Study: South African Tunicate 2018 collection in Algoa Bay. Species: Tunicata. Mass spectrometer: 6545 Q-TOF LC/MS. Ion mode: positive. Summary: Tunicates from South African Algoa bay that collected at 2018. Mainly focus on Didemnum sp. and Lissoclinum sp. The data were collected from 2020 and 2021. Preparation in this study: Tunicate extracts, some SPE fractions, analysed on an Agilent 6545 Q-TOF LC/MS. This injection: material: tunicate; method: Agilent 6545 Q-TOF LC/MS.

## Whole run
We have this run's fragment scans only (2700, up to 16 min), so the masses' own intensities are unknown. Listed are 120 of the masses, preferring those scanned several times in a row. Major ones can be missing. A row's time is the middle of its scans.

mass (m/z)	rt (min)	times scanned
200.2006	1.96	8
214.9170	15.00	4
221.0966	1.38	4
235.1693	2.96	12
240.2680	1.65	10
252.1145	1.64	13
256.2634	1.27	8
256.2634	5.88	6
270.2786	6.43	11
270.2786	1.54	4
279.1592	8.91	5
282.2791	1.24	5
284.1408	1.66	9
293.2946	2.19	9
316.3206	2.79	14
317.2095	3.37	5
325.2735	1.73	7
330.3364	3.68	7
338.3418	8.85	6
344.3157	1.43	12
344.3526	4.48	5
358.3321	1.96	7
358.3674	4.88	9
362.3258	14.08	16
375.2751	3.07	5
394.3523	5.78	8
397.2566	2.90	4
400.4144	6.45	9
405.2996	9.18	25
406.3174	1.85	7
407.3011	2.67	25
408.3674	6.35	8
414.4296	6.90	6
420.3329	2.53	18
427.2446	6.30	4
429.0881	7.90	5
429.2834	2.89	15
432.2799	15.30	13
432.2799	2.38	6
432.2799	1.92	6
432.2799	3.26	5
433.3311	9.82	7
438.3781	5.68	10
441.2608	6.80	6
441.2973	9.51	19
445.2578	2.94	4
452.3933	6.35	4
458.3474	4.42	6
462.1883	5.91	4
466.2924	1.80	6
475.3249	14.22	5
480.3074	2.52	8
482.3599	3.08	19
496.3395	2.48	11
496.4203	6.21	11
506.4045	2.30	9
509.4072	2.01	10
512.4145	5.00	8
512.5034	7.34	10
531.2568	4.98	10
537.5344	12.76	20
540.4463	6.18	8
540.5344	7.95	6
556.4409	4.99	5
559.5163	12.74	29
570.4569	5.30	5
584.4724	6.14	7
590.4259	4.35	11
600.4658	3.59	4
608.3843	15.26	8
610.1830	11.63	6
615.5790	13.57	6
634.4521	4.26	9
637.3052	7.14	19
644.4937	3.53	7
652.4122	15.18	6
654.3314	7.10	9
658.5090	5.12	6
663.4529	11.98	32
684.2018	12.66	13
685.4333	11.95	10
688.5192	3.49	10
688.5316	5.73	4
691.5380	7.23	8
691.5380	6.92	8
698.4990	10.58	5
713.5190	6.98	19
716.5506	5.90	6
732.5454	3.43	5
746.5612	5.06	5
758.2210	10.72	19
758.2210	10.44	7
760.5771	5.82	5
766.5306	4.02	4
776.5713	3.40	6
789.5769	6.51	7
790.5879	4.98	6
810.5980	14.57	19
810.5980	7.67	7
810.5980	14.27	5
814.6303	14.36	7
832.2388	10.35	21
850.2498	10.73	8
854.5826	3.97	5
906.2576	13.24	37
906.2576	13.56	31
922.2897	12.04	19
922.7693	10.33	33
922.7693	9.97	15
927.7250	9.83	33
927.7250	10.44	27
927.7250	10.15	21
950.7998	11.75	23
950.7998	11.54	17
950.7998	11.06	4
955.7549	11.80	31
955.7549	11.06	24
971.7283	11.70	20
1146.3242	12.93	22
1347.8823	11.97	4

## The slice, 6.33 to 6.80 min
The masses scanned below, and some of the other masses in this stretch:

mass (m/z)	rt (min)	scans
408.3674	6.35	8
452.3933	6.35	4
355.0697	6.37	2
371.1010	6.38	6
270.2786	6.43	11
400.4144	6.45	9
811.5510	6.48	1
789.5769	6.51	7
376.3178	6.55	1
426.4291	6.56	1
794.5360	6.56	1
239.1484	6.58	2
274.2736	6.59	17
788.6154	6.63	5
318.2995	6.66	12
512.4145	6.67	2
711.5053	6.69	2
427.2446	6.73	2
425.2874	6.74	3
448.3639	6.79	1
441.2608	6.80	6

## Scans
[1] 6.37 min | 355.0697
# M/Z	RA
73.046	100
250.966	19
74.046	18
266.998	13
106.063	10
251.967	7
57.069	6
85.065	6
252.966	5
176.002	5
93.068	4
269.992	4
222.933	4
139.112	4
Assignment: Reads as siloxane background ion. Estimated probability 0.95.

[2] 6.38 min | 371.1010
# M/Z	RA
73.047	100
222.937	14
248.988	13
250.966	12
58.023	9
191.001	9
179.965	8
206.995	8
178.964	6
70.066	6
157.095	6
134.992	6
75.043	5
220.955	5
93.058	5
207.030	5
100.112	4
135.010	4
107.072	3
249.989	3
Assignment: Reads as siloxane background ion. Estimated probability 0.95.

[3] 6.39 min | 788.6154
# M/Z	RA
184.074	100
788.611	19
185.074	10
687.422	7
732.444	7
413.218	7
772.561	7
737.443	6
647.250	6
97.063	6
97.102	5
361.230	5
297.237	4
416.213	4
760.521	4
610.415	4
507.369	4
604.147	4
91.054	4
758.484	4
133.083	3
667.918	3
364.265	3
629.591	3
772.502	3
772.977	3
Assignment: [M+H]+ of PC 36:1, C44H86NO8P (rule-based lipid annotation).
Annotated peaks:
  97.102 C7H13+
  788.611 precursor

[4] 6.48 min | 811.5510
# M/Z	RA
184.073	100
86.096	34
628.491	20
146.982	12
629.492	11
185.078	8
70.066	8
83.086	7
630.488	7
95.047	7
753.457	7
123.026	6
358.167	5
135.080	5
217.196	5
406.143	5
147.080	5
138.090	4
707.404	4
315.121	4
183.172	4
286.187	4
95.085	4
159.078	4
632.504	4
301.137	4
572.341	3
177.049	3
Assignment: Small ions: 86.096 C5H12N+, 83.086 C6H11+.

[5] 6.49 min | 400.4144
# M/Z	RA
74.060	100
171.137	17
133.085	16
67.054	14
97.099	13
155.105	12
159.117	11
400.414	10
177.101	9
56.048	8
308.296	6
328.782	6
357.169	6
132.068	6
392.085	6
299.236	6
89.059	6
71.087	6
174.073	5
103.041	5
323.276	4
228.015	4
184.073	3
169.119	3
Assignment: Best ion formula, uncertain: C25H54NO2+. This scan alone may not settle the call. Estimated probability 0.86.
Annotated peaks:
  67.054 C5H7+
  74.060 C3H8NO+
  171.137 C10H19O2+
  400.414 precursor

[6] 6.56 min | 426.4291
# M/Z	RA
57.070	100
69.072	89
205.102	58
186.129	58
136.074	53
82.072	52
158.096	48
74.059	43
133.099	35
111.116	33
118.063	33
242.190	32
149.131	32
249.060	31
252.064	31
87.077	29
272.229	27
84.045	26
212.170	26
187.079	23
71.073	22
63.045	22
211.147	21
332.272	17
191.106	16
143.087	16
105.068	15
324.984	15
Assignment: Best ion formula, uncertain: C27H56NO2+. This scan alone may not settle the call.

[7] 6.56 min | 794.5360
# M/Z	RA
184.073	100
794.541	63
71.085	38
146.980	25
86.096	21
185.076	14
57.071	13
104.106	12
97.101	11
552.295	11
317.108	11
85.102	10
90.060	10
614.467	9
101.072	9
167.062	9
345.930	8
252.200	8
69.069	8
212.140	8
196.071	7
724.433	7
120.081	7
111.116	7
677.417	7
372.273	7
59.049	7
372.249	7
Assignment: Small ions: 120.081 C8H10N+, 97.101 C7H13+, 86.096 C5H12N+, 71.085 C5H11+, 69.069 C5H9+, 59.049 C3H7O+, 57.071 C4H9+.

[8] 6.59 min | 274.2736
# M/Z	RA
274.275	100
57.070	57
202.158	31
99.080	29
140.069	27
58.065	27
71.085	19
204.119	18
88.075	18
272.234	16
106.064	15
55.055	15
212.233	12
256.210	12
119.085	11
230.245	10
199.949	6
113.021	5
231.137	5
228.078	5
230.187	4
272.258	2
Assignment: The ion is C16H36NO2+. Estimated probability 0.91.
Annotated peaks:
  55.055 C4H7+
  57.070 C4H9+
  58.065 C3H8N+
  71.085 C5H11+
  88.075 C4H10NO+
  99.080 C6H11O+
  274.275 precursor

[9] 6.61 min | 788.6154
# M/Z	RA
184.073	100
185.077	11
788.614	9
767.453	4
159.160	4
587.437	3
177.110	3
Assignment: Fragments are those of a phosphatidylcholine. Mass fits PC 36:1, C44H86NO8P, as [M+H]+.

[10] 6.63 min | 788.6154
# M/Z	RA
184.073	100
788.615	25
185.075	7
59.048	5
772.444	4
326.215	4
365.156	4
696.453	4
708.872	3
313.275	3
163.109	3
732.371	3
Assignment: phosphatidylcholine; PC 36:1; C44H86NO8P; [M+H]+. Only the total of carbons and double bonds is known.

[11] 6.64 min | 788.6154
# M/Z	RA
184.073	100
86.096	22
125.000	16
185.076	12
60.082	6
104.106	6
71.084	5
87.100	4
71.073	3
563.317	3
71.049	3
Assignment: Lipid PC 36:1 (C44H86NO8P, [M+H]+); chains and positions are not fixed. Estimated probability 0.93.
Annotated peaks:
  60.082 C3H10N+
  86.096 C5H12N+
  125.000 C2H6O4P+

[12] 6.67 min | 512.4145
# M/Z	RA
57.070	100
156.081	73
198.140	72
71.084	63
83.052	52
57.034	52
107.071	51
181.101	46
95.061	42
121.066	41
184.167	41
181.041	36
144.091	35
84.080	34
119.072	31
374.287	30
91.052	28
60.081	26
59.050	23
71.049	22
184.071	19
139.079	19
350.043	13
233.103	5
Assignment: Best ion formula, uncertain: C26H58NO8+. This scan alone may not settle the call.

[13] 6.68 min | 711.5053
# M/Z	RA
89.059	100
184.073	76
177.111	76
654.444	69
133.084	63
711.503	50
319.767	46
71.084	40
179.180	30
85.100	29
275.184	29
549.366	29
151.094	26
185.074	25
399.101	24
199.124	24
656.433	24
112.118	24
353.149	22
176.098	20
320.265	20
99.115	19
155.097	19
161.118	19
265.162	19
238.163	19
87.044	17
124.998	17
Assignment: Small ions: 161.118 C8H17O3+, 89.059 C4H9O2+, 87.044 C4H7O2+, 85.100 C6H13+. Often a marker: 89.059 (polyethylene glycol unit); isomers are possible.

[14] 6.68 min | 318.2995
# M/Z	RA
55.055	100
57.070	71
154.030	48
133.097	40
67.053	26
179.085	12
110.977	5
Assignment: The ion is C18H40NO3+. Estimated probability 0.97.
Candidates for C18H36O3 [M+NH4]+, with the chance of each:
  2-hydroxyoctadecanoate, CCCCCCCCCCCCCCCCC(O)C(=O)O (0.41)
  1-hydroxyhexadecan-2-yl acetate, CCCCCCCCCCCCCCC(CO)OC(C)=O (0.04)
  methyl 5-hydroxyheptadecanoate, CCCCCCCCCCCCC(O)CCCC(=O)OC (0.04)
  none of these (0.51)
Annotated peaks:
  55.055 C4H7+
  57.070 C4H9+

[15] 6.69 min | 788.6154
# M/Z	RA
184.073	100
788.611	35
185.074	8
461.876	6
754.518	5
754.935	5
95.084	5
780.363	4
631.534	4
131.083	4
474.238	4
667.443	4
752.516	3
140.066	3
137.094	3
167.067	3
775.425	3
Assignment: [M+H]+ of PC 36:1, C44H86NO8P (rule-based lipid annotation).

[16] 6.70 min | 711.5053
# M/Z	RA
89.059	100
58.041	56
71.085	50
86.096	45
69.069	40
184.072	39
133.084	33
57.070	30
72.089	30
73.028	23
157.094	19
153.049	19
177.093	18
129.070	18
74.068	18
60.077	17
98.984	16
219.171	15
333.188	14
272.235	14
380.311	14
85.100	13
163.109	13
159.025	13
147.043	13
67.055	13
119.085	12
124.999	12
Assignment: Small ions: 129.070 C10H9+, 119.085 C9H11+, 89.059 C4H9O2+, 86.096 C5H12N+, 85.100 C6H13+, 73.028 C3H5O2+, 71.085 C5H11+, 69.069 C5H9+, 67.055 C5H7+, 57.070 C4H9+. Often a marker: 89.059 (polyethylene glycol unit); isomers are possible.

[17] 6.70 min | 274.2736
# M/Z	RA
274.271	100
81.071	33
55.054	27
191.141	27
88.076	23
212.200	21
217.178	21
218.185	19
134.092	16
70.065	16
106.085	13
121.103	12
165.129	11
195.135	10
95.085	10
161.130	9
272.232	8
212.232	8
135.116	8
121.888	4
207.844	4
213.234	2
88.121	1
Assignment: Small ions: 106.085 C4H12NO2+, 88.076 C4H10NO+, 70.065 C4H8N+, 55.054 C4H7+. Often a marker: 70.065 (proline immonium); isomers are possible.

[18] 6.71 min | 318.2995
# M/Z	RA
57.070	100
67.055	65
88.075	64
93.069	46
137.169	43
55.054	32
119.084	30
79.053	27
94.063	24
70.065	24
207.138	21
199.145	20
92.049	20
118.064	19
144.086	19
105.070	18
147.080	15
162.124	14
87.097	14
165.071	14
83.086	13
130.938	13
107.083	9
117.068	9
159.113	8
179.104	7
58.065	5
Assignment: Best ion formula, uncertain: C18H40NO3+. Estimated probability 0.66.
Candidates for C18H36O3 [M+NH4]+, with the chance of each:
  methyl 8-hydroxyheptadecanoate, CCCCCCCCCC(O)CCCCCCC(=O)OC (0.07)
  methyl 12-hydroxyheptadecanoate, CCCCCC(O)CCCCCCCCCCC(=O)OC (0.07)
  methyl 10-hydroxyheptadecanoate, CCCCCCCC(O)CCCCCCCCC(=O)OC (0.07)
  10(S)-Hydroxyoctadecanoic acid, CCCCCCCCC(O)CCCCCCCCC(=O)O (0.06)
  none of these (0.73)
Annotated peaks:
  55.054 C4H7+
  57.070 C4H9+
  58.065 C3H8N+
  67.055 C5H7+
  70.065 C4H8N+
  83.086 C6H11+
  88.075 C4H10NO+
  93.069 C7H9+
  105.070 C8H9+

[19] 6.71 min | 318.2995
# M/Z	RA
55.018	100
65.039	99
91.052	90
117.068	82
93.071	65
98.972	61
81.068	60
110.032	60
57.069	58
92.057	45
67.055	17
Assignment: Best ion formula, uncertain: C18H40NO3+. Much of the strong signal is not assigned to this ion.

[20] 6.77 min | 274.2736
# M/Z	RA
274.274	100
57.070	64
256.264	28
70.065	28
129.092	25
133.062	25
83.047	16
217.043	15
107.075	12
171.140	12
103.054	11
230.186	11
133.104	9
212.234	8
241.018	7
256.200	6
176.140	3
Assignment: Ion C16H36NO2+, likely [M+H]+ of C16H35NO2; structure open. Estimated probability 0.79.
Candidates, with the chance of each:
  Lauryldiethanolamine, CCCCCCCCCCCCN(CCO)CCO as [M+H]+ (0.13)
  Octyl octanoate, CCCCCCCCOC(=O)CCCCCCC as [M+NH4]+ (0.09)
  Hexyl decanoate, CCCCCCCCCC(=O)OCCCCCC as [M+NH4]+ (0.09)
  none of these (0.69)
Annotated peaks:
  57.070 C4H9+
  70.065 C4H8N+
  129.092 C7H13O2+
  256.264 C16H34NO+
  274.274 precursor

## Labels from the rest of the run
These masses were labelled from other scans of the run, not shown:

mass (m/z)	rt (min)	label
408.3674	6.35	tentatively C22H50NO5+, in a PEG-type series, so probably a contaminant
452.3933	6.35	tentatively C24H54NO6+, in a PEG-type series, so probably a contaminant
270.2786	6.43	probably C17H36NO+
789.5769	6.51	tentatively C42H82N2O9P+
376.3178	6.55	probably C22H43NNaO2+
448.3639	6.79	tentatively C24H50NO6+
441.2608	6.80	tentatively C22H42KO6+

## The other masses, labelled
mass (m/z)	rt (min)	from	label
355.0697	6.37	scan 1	probably a siloxane background ion
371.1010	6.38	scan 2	probably a siloxane background ion
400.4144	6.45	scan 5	tentatively C25H54NO2+
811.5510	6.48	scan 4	not assigned
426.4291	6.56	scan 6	tentatively C27H56NO2+
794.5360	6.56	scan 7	not assigned
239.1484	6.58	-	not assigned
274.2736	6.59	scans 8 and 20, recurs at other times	probably C16H35NO2 [M+H]+ (perhaps background, or a peak's tail)
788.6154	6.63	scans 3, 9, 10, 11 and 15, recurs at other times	PC 36:1, C44H86NO8P [M+H]+ (perhaps background, or a peak's tail)
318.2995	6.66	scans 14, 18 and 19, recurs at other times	C18H40NO3+ (perhaps background, or a peak's tail)
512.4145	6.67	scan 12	tentatively C26H58NO8+
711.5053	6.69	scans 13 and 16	not assigned
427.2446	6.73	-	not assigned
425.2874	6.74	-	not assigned